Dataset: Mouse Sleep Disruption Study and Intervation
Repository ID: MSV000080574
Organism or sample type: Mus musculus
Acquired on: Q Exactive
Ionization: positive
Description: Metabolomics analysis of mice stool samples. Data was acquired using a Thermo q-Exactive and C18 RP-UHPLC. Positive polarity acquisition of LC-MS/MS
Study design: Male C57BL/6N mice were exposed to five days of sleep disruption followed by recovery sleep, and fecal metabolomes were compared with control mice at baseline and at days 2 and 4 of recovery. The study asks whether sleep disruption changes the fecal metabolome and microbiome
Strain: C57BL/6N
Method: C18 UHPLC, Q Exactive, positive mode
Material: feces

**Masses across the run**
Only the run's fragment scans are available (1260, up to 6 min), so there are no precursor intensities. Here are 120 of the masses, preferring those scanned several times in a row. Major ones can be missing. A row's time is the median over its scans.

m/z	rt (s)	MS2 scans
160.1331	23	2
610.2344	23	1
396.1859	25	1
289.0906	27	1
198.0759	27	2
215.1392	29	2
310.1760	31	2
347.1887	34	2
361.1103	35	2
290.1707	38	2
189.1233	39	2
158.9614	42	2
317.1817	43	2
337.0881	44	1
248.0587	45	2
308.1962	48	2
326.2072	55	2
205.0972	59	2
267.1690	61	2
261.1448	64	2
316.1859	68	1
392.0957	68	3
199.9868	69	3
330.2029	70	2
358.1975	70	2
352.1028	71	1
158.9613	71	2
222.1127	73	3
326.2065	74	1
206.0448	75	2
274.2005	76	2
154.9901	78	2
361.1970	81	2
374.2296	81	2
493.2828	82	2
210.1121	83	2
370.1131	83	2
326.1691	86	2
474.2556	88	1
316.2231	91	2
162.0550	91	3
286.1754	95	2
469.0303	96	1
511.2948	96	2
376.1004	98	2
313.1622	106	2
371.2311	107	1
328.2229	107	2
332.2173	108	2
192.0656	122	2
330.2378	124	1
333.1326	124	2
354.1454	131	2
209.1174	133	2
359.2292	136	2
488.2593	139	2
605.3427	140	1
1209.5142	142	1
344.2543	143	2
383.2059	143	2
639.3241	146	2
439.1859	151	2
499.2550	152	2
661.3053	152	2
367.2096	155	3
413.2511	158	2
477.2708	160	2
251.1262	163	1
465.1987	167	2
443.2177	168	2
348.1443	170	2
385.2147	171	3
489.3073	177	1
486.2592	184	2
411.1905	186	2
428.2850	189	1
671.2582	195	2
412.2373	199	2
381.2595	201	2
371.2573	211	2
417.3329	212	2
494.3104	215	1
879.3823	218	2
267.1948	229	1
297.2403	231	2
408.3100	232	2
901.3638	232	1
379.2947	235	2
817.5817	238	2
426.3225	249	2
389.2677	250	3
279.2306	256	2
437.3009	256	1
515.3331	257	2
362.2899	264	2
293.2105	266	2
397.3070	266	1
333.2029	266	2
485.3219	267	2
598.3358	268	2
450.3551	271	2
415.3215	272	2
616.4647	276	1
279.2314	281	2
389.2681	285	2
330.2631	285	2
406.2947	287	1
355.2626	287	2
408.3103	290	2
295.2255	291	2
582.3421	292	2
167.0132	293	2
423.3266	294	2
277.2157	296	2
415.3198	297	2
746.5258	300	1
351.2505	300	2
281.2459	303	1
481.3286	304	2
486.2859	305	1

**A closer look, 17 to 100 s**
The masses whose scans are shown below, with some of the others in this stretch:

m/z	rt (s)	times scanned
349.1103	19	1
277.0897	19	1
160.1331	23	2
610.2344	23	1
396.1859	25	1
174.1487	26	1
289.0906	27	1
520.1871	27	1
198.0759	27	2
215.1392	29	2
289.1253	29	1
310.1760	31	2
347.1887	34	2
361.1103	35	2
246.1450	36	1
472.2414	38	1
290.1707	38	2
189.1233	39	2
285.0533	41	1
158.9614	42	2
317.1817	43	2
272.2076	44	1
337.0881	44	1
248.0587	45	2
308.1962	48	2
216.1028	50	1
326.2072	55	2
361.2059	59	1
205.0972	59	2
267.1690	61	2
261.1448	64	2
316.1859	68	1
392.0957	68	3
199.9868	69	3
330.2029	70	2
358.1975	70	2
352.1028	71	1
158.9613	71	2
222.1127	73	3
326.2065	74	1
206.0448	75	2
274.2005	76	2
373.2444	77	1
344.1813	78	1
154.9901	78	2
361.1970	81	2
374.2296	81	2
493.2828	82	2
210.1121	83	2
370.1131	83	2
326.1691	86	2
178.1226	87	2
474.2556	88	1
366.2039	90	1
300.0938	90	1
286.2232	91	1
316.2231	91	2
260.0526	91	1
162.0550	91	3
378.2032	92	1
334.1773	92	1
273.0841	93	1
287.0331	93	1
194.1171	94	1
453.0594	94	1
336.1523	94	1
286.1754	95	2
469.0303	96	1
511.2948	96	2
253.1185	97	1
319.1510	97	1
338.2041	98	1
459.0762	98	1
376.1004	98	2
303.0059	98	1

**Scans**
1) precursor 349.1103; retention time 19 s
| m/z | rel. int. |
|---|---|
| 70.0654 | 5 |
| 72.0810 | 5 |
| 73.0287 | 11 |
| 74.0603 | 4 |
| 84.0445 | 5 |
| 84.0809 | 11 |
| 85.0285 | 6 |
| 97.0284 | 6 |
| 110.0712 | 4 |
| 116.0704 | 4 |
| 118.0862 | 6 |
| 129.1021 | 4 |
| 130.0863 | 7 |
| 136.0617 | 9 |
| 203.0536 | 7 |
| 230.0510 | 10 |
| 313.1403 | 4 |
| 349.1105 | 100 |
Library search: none. Formula: undetermined. Precursor loses C6H10O4 to 203.0536. By mass alone: 130.0863 C6H12NO2+, 118.0862 C5H12NO2+, 116.0704 C5H10NO2+, 110.0712 C5H8N3+, 97.0284 C5H5O2+, 85.0285 C4H5O2+, 84.0809 C5H10N+, 84.0445 C4H6NO+, 74.0603 C3H8NO+, 73.0287 C3H5O2+, 72.0810 C4H10N+, 70.0654 C4H8N+.

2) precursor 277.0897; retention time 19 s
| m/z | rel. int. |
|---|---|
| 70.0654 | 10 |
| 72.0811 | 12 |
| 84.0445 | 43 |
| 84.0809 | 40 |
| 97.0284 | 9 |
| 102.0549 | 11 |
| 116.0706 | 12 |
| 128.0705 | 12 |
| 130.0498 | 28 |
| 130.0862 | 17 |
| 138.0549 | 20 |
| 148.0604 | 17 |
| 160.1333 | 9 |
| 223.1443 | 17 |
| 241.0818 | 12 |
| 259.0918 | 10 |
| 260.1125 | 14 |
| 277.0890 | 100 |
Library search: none. Formula: undetermined. By mass alone: 130.0498 C5H8NO3+, 116.0706 C5H10NO2+, 102.0549 C4H8NO2+, 84.0809 C5H10N+, 84.0445 C4H6NO+, 72.0811 C4H10N+, 70.0654 C4H8N+.

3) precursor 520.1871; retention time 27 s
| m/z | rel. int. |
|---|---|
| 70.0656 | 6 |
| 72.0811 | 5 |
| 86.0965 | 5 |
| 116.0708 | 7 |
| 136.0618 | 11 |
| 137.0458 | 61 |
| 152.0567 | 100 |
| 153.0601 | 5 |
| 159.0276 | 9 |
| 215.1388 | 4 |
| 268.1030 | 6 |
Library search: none. Formula: undetermined. By mass alone: 116.0708 C5H10NO2+, 72.0811 C4H10N+, 70.0656 C4H8N+.

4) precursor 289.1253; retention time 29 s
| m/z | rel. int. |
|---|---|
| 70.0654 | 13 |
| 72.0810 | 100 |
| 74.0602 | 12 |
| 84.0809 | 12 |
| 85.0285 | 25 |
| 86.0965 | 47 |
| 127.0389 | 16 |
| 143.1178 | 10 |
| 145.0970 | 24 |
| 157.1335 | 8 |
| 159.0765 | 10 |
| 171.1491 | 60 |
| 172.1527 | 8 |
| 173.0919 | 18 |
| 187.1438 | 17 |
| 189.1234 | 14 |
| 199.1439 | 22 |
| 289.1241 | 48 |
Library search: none. Formula: undetermined. By mass alone: 173.0919 C7H13N2O3+, 159.0765 C6H11N2O3+, 145.0970 C6H13N2O2+, 86.0965 C5H12N+, 85.0285 C4H5O2+, 84.0809 C5H10N+, 74.0602 C3H8NO+, 72.0810 C4H10N+, 70.0654 C4H8N+.

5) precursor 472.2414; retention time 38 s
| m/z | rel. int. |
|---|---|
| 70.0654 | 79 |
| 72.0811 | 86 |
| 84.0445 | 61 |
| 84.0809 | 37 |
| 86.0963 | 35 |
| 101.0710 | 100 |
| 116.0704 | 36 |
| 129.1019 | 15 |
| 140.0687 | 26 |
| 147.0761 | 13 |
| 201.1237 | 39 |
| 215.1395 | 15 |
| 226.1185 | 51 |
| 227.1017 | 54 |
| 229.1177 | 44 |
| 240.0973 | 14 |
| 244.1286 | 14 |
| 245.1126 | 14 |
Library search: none. Formula: undetermined. By mass alone: 147.0761 C5H11N2O3+, 116.0704 C5H10NO2+, 101.0710 C4H9N2O+, 86.0963 C5H12N+, 84.0809 C5H10N+, 84.0445 C4H6NO+, 72.0811 C4H10N+, 70.0654 C4H8N+.

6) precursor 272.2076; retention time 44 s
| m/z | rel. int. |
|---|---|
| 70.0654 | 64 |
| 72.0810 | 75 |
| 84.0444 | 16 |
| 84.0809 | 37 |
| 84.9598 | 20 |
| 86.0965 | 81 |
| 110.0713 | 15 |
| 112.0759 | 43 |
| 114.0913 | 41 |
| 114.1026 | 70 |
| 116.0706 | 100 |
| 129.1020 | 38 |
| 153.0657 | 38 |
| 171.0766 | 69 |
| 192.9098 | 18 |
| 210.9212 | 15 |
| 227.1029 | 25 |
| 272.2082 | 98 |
Ion C12H26N5O2+, likely [M+H]+ of C12H25N5O2; structure open. Class: Carboxylic acids and derivatives.
Fragment ions:
  70.0654: C4H8N+
  72.0810: C4H10N+
  84.0444: C4H6NO+ (loss of C8H20N4O)
  84.0809: C5H10N+ (loss of C7H16N4O2)
  86.0965: C5H12N+ (loss of C7H14N4O2)
  110.0713: C5H8N3+ (loss of C7H18N2O2)
  112.0759: C6H10NO+ (loss of C6H16N4O)
  114.0913: C6H12NO+ (loss of C6H14N4O)
  114.1026: C5H12N3+ (loss of C7H14N2O2)
  116.0706: C5H10NO2+ (loss of C7H16N4)
  129.1020: C6H13N2O+ (loss of C6H13N3O)
  272.2082: precursor
Candidates for C12H25N5O2 [M+H]+, with the chance of each:
  CC(=O)NC(C(=O)NCCCCNC(=N)N)C(C)C (in silico) 17%
  CCC(C)C(NC=O)C(=O)NCCCCNC(=N)N (in silico) 3%
  other 80%

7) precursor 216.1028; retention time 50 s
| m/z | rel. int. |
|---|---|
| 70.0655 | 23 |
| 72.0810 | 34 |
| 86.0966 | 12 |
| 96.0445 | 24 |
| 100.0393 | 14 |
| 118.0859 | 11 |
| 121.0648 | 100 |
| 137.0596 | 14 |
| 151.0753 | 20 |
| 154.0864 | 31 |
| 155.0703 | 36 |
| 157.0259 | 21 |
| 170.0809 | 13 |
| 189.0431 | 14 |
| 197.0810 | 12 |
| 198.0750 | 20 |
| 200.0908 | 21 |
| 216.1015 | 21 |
Tentative composition C13H14NO2+. This scan alone may not settle the call.

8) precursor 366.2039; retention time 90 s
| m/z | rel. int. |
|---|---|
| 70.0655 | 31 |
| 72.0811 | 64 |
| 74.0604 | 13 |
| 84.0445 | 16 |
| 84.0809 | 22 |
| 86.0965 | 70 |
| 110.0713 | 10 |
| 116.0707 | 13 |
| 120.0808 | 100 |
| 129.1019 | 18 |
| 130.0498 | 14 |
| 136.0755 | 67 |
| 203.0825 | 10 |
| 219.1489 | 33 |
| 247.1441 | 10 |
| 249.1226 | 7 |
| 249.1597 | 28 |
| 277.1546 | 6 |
Tentatively Val-Phe-Thr, CC(C)C(N)C(=O)NC(Cc1ccccc1)C(=O)NC(C(=O)O)C(C)O or a related isomer (C18H27N3O5, [M+H]+).
Fragment ions:
  70.0655: C4H8N+
  72.0811: C4H10N+
  74.0604: C3H8NO+
  84.0445: C4H6NO+
  84.0809: C5H10N+
  86.0965: C5H12N+
  110.0713: C5H8N3+
  116.0707: C5H10NO2+
  120.0808: C8H10N+
  129.1019: C6H13N2O+
  130.0498: C5H8NO3+
  136.0755: C8H10NO+
  203.0825: C11H11N2O2+ (loss of C7H17NO3)
  219.1489: C13H19N2O+ (loss of C5H9NO4)
  247.1441: C14H19N2O2+ (loss of C4H9NO3)
  249.1226: C13H17N2O3+ (loss of C5H11NO2)
  249.1597: C14H21N2O2+ (loss of C4H7NO3)
  277.1546: C15H21N2O3+ (loss of C3H7NO2)

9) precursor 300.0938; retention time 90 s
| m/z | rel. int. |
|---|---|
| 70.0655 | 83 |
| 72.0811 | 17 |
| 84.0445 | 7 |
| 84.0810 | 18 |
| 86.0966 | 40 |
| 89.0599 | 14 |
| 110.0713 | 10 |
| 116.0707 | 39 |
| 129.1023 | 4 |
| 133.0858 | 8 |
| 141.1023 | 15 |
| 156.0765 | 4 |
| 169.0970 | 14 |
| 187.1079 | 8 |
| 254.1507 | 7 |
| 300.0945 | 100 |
Tentative composition C13H15N3NaO4+. Another ion of the same compound would help confirm this.
Fragment ions:
  70.0655: C4H8N+
  72.0811: C4H10N+
  84.0445: C4H6NO+
  84.0810: C5H10N+
  86.0966: C5H12N+
  89.0599: C4H9O2+
  110.0713: C5H8N3+ (loss of C8H7NaO4)
  116.0707: C5H10NO2+ (loss of C8H5N2NaO2)
  141.1023: C7H13N2O+ (loss of C6H2NNaO3)
  156.0765: C6H10N3O2+ (loss of C7H5NaO2)
  169.0970: C8H13N2O2+ (loss of C5H2NNaO2)
  300.0945: precursor

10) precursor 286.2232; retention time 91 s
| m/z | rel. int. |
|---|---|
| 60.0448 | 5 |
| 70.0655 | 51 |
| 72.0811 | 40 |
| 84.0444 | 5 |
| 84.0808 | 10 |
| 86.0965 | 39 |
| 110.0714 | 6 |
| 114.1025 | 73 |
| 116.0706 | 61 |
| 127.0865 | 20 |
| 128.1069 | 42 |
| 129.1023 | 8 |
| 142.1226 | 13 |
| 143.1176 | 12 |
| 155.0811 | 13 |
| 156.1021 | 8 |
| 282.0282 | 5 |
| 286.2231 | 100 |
Ion C13H28N5O2+, likely [M+H]+ of C13H27N5O2; structure open. Class: Carboxylic acids and derivatives.
Fragment ions:
  60.0448: C2H6NO+
  70.0655: C4H8N+
  72.0811: C4H10N+
  84.0444: C4H6NO+
  84.0808: C5H10N+
  86.0965: C5H12N+
  110.0714: C5H8N3+ (loss of C8H20N2O2)
  114.1025: C5H12N3+ (loss of C8H16N2O2)
  116.0706: C5H10NO2+ (loss of C8H18N4)
  127.0865: C6H11N2O+ (loss of C7H17N3O)
  128.1069: C7H14NO+ (loss of C6H14N4O)
  129.1023: C6H13N2O+ (loss of C7H15N3O)
  142.1226: C8H16NO+ (loss of C5H12N4O)
  143.1176: C7H15N2O+ (loss of C6H13N3O)
  155.0811: C7H11N2O2+ (loss of C6H17N3)
  156.1021: C8H14NO2+ (loss of C5H14N4)
  286.2231: precursor

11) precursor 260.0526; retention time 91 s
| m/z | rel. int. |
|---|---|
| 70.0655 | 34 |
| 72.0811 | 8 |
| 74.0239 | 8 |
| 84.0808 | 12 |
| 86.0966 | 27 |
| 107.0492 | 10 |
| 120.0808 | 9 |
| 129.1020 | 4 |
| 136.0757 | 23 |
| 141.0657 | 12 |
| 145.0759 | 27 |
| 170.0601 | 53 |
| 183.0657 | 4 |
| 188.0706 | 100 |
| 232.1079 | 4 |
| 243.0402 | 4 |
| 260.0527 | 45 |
Ion C11H11NNaO5+, likely [M+Na]+ of C11H11NO5; structure open. Another ion of the same compound would help confirm this.
Fragment ions:
  70.0655: C4H8N+ (loss of C7H3NaO5)
  74.0239: C2H4NO2+ (loss of C9H7NaO3)
  107.0492: C7H7O+ (loss of C4H4NNaO4)
  120.0808: C8H10N+ (loss of C3HNaO5)
  136.0757: C8H10NO+ (loss of C3HNaO4)
  183.0657: C9H11O4+ (loss of C2NNaO)
  260.0527: precursor

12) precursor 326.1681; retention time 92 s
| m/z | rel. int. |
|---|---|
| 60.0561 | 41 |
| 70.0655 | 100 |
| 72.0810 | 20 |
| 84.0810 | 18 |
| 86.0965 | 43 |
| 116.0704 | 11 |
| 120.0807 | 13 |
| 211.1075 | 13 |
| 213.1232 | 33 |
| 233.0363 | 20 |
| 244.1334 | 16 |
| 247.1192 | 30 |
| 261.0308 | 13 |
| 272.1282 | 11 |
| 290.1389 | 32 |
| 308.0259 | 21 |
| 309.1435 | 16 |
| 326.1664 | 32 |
Tentative composition C13H25N3NaO5+. Another ion of the same compound would help confirm this.
Fragment ions:
  70.0655: C4H8N+
  72.0810: C4H10N+
  84.0810: C5H10N+
  86.0965: C5H12N+
  116.0704: C5H10NO2+
  120.0807: C8H10N+
  211.1075: C10H15N2O3+
  213.1232: C10H17N2O3+ (loss of C3H8NNaO2)
  309.1435: C13H22N2NaO5+ (loss of NH3)
  326.1664: precursor

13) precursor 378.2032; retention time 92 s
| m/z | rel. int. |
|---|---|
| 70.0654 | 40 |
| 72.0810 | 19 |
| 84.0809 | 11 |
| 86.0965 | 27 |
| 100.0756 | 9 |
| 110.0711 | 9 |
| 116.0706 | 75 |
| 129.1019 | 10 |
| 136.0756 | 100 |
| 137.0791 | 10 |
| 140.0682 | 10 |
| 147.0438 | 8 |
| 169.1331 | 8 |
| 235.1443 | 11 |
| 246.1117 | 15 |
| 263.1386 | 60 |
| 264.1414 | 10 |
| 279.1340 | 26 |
Tentatively Val-Tyr-Pro, CC(C)C(N)C(=O)NC(Cc1ccc(O)cc1)C(=O)N1CCCC1C(=O)O or a related isomer (C19H27N3O5, [M+H]+). Class: Carboxylic acids and derivatives.
Fragment ions:
  70.0654: C4H8N+
  72.0810: C4H10N+
  84.0809: C5H10N+
  86.0965: C5H12N+
  100.0756: C5H10NO+
  110.0711: C5H8N3+
  116.0706: C5H10NO2+
  129.1019: C6H13N2O+
  136.0756: C8H10NO+
  147.0438: C9H7O2+
  169.1331: C9H17N2O+
  235.1443: C13H19N2O2+ (loss of C6H9NO3)
  246.1117: C14H16NO3+ (loss of C5H12N2O2)
  263.1386: C14H19N2O3+ (loss of C5H9NO2)
  279.1340: C14H19N2O4+ (loss of C5H9NO)
Candidates for C19H27N3O5 [M+H]+, with the chance of each:
  Val-Tyr-Pro, CC(C)C(N)C(=O)NC(Cc1ccc(O)cc1)C(=O)N1CCCC1C(=O)O 13%
  NCCCCC(=O)NC(Cc1ccc(O)cc1)C(=O)N1CCCC1C(=O)O (in silico) 11%
  Tyr-Val-Pro, CC(C)C(NC(=O)C(N)Cc1ccc(O)cc1)C(=O)N1CCCC1C(=O)O 7%
  other 69%

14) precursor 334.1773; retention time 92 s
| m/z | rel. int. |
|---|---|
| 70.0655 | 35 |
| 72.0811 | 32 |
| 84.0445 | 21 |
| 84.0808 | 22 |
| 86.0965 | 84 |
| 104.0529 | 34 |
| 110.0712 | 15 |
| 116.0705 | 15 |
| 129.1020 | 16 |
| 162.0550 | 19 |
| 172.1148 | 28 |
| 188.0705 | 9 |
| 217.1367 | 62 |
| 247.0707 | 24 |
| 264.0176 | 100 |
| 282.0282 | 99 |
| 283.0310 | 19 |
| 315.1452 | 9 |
Ion C14H28N3O4S+, likely [M+H]+ of C14H27N3O4S; structure open. This scan alone may not settle the call.
Fragment ions:
  70.0655: C4H8N+
  72.0811: C4H10N+
  84.0445: C4H6NO+
  84.0808: C5H10N+
  86.0965: C5H12N+
  104.0529: C4H10NS+
  110.0712: C5H8N3+
  116.0705: C5H10NO2+
  129.1020: C6H13N2O+
  162.0550: C9H8NO2+
  172.1148: C9H18NS+ (loss of C5H10N2O4)
  217.1367: C10H21N2OS+ (loss of C4H7NO3)
Candidates for C14H27N3O4S [M+H]+, with the chance of each:
  Ala-Ile-Met, CCC(C)C(NC(=O)C(C)N)C(=O)NC(CCSC)C(=O)O 23%
  Ala-Leu-Met, CSCCC(NC(=O)C(CC(C)C)NC(=O)C(C)N)C(=O)O 6%
  other 71%

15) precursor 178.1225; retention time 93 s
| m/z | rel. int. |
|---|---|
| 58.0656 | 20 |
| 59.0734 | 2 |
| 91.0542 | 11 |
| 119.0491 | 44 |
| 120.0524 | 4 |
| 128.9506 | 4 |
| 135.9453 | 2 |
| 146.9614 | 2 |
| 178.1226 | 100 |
[M]+ of C11H16NO, probably trimethyl(phenacyl)azanium, C[N+](C)(C)CC(=O)c1ccccc1. This scan alone may not settle the call.
Fragment ions:
  58.0656: C3H8N+ dimethyliminium
  91.0542: C7H7+ (loss of C4H9NO)
  119.0491: C8H7O+ (loss of C3H9N)
  178.1226: precursor
Candidates for C11H16NO [M]+, with the chance of each:
  trimethyl(phenacyl)azanium, C[N+](C)(C)CC(=O)c1ccccc1 72%
  other 28%

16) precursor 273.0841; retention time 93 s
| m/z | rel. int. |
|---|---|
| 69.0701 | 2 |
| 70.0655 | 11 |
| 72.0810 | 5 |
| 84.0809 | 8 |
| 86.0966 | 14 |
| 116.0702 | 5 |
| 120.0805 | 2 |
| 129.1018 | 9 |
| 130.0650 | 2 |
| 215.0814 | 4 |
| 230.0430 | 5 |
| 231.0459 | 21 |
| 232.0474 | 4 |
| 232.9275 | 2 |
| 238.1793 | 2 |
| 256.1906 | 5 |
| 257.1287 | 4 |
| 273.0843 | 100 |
Tentative composition C12H14N2NaO4+. Another ion of the same compound would help confirm this.

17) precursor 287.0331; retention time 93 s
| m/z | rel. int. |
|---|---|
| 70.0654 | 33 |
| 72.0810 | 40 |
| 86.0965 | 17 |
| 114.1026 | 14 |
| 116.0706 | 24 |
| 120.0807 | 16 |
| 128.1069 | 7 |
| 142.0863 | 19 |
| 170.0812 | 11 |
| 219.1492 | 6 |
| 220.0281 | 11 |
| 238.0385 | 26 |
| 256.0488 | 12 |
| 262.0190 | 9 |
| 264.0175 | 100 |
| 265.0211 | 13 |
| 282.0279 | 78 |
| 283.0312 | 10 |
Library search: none. Formula: undetermined. By mass alone: 120.0807 C8H10N+, 86.0965 C5H12N+, 72.0810 C4H10N+, 70.0654 C4H8N+.

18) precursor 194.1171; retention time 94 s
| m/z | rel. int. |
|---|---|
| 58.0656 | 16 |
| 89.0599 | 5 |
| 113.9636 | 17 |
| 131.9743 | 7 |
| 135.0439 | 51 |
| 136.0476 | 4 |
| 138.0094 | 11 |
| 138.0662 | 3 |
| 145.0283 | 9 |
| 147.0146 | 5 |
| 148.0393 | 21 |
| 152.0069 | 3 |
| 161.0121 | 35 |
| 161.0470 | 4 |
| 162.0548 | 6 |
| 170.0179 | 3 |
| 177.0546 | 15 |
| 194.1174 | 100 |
Ion C11H16NO2+, likely [M+H]+ of C11H15NO2; structure open.

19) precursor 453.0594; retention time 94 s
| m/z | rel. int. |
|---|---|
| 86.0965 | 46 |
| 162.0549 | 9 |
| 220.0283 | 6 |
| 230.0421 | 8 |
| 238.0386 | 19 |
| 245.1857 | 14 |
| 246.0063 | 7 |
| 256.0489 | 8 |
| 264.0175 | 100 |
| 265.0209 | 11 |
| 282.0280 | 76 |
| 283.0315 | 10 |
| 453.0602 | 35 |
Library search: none. Tentative formulas, best first: C18H17N2O10S+, score 0.54. The first would be C18H16N2O10S as [M+H]+. If C18H17N2O10S+: fragments: 282.0280 C8H12NO8S+, 264.0175 C8H10NO7S+, 246.0063 C8H8NO6S+, 220.0283 C7H10NO5S+, 162.0549 C9H8NO2+.

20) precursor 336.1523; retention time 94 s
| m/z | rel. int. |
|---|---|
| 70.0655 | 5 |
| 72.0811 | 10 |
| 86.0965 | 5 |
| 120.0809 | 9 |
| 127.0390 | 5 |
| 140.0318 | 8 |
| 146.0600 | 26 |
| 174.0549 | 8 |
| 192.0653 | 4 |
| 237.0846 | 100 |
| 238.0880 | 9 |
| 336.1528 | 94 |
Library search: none. Formula: undetermined. By mass alone: 120.0809 C8H10N+, 86.0965 C5H12N+, 72.0811 C4H10N+, 70.0655 C4H8N+.

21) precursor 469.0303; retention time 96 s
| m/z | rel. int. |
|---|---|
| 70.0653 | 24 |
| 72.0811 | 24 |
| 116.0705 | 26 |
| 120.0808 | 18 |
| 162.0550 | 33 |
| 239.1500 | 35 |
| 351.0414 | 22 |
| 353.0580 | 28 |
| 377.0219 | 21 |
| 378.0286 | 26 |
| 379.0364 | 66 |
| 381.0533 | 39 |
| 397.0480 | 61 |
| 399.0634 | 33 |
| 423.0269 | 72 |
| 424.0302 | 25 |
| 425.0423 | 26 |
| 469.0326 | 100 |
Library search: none. Formula: undetermined. Precursor loses CO2 to 425.0423, CH2O2 to 423.0269. By mass alone: 120.0808 C8H10N+, 116.0705 C5H10NO2+, 72.0811 C4H10N+, 70.0653 C4H8N+.

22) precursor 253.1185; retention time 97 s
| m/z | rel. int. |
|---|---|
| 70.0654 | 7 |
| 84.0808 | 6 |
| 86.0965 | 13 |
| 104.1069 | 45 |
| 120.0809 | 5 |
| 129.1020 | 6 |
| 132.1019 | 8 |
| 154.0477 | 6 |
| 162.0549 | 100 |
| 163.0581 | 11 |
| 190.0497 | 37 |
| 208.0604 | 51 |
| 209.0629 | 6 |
Ion C12H17N2O4+, likely [M+NH4]+ of C12H13NO4; structure open.
Fragment ions:
  70.0654: C4H8N+ (loss of C8H9NO4)
  84.0808: C5H10N+ (loss of C7H7NO4)
  86.0965: C5H12N+ (loss of C7H5NO4)
  120.0809: C8H10N+ (loss of C4H7NO4)
  129.1020: C6H13N2O+ (loss of C6H4O3)
  132.1019: C6H14NO2+ (loss of C6H3NO2)
  162.0549: C9H8NO2+ (loss of C3H9NO2)
  190.0497: C10H8NO3+
  208.0604: C10H10NO4+ (loss of C2H7N)

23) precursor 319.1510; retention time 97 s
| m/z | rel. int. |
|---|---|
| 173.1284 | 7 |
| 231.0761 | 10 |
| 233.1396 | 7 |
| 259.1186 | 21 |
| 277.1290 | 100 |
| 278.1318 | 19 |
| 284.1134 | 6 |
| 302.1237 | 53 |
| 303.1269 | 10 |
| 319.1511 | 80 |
Tentative composition C14H19N6O3+.
Fragment ions:
  231.0761: C12H11N2O3+ (loss of C2H8N4)
  233.1396: C12H17N4O+ (loss of C2H2N2O2)
  259.1186: C13H15N4O2+ (loss of CH4N2O)
  277.1290: C13H17N4O3+ (loss of CH2N2)
  284.1134: C14H14N5O2+ (loss of H2O + NH3)
  302.1237: C14H16N5O3+ (loss of NH3)
  319.1511: precursor

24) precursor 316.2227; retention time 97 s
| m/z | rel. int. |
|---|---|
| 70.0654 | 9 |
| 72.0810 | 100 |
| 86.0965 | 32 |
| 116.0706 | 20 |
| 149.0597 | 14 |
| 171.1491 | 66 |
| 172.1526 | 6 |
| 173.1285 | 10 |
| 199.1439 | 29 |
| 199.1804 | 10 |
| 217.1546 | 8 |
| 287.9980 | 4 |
[M+H]+ of C15H29N3O4; probably CC(C)C(N)C(=O)NC(C(=O)NC(C(=O)O)C(C)C)C(C)C or a near isomer. Class: Polypeptides.
Fragment ions:
  70.0654: C4H8N+
  72.0810: C4H10N+
  86.0965: C5H12N+
  116.0706: C5H10NO2+
  149.0597: C9H9O2+
  171.1491: C9H19N2O+ (loss of C6H11NO3)
  173.1285: C8H17N2O2+ (loss of C7H13NO2)
  199.1439: C10H19N2O2+ (loss of C5H11NO2)
  199.1804: C11H23N2O+ (loss of C4H7NO3)
  217.1546: C10H21N2O3+ (loss of C5H9NO)

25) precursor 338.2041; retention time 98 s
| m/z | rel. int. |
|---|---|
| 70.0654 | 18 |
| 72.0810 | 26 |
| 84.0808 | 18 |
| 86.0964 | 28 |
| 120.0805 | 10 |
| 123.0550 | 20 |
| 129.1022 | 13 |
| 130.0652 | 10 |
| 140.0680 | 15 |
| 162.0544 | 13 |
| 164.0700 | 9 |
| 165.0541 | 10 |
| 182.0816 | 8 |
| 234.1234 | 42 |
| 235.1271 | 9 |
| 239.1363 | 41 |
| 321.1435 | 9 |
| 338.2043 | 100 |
Ion C15H29N3NaO4+, likely [M+Na]+ of C15H29N3O4; structure open. This scan alone may not settle the call.
Fragment ions:
  70.0654: C4H8N+
  72.0810: C4H10N+
  84.0808: C5H10N+
  86.0964: C5H12N+
  120.0805: C8H10N+
  123.0550: C6H7N2O+
  129.1022: C6H13N2O+
  130.0652: C9H8N+
  140.0680: C5H11NNaO2+ (loss of C10H18N2O2)
  162.0544: C9H8NO2+
  164.0700: C9H10NO2+
  165.0541: C9H9O3+
  182.0816: C9H12NO3+
  239.1363: C10H20N2NaO3+ (loss of C5H9NO)
  338.2043: precursor

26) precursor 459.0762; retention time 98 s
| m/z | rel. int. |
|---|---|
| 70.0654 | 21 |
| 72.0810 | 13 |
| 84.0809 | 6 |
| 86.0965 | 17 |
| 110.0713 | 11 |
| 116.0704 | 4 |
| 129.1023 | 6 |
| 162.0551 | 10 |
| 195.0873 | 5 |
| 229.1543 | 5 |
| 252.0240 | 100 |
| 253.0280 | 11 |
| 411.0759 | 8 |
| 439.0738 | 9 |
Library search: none. Formula: undetermined. By mass alone: 129.1023 C6H13N2O+, 86.0965 C5H12N+, 84.0809 C5H10N+, 72.0810 C4H10N+, 70.0654 C4H8N+.

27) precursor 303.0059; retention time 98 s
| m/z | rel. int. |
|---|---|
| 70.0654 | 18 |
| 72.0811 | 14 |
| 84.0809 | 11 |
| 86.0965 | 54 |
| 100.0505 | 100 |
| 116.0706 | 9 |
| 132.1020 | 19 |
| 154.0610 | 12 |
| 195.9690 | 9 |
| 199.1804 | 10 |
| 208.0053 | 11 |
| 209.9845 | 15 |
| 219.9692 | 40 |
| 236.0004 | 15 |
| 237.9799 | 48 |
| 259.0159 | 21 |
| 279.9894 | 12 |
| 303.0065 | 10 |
Likely iron adduct ion: FeC12H11N2O4+. This scan alone may not settle the call.

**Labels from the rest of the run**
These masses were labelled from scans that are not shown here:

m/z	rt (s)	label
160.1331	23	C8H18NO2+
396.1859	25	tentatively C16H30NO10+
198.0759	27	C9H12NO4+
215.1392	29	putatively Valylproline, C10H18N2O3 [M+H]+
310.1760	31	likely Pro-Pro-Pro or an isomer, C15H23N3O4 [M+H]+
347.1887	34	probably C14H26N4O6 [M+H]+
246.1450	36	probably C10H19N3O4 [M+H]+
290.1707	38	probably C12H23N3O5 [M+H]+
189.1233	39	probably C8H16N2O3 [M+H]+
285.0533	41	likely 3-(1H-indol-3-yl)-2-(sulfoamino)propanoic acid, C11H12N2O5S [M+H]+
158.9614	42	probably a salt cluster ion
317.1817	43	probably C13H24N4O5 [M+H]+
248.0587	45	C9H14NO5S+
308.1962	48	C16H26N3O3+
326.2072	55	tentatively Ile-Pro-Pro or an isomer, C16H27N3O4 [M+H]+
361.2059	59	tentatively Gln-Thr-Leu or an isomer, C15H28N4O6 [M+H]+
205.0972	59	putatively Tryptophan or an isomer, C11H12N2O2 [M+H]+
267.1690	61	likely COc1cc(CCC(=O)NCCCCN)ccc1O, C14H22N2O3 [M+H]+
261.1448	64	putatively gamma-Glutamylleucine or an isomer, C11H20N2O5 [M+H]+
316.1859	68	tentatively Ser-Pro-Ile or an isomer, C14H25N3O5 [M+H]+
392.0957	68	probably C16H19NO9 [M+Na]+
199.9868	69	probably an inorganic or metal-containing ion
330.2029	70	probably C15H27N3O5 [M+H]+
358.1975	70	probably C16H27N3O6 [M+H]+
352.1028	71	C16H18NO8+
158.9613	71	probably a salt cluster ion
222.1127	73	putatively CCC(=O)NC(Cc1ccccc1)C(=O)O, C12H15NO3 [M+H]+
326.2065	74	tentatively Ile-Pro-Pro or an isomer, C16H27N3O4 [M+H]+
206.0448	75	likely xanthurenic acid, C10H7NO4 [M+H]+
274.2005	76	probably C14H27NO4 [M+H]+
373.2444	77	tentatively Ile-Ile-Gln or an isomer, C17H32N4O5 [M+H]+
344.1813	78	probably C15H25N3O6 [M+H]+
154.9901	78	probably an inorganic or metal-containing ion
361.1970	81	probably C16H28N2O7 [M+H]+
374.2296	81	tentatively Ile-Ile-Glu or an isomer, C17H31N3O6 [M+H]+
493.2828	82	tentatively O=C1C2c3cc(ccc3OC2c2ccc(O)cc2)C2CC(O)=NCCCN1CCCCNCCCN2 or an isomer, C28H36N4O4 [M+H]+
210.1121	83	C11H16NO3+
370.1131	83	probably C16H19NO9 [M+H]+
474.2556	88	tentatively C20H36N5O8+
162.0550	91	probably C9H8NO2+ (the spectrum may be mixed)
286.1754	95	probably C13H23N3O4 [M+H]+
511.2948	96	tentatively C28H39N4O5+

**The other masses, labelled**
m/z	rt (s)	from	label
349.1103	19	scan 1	unknown
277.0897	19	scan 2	unknown
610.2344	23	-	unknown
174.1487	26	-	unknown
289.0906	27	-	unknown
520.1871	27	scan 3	unknown
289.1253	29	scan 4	unknown
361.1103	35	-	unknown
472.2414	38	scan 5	unknown
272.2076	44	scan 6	probably C12H25N5O2 [M+H]+
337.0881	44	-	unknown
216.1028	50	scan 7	tentatively C13H14NO2+
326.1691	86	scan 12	tentatively C13H25N3NaO5+
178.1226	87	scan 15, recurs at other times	likely trimethyl(phenacyl)azanium, C11H16NO [M]+ (perhaps background, or a peak's tail)
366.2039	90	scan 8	tentatively Val-Phe-Thr or an isomer, C18H27N3O5 [M+H]+
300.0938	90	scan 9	tentatively C13H15N3NaO4+
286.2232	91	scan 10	probably C13H27N5O2 [M+H]+
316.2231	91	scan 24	likely CC(C)C(N)C(=O)NC(C(=O)NC(C(=O)O)C(C)C)C(C)C or an isomer, C15H29N3O4 [M+H]+
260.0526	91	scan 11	probably C11H11NO5 [M+Na]+
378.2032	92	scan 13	tentatively Val-Tyr-Pro or an isomer, C19H27N3O5 [M+H]+
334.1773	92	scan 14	probably C14H27N3O4S [M+H]+
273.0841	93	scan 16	tentatively C12H14N2NaO4+
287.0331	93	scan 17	unknown
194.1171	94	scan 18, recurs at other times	probably C11H15NO2 [M+H]+ (perhaps background, or a peak's tail)
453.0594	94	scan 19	unknown
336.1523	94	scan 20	unknown
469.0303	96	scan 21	unknown
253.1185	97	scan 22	probably C12H13NO4 [M+NH4]+
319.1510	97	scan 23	tentatively C14H19N6O3+
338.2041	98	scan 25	probably C15H29N3O4 [M+Na]+
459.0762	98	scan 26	unknown
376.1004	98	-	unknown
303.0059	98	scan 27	probably an iron adduct ion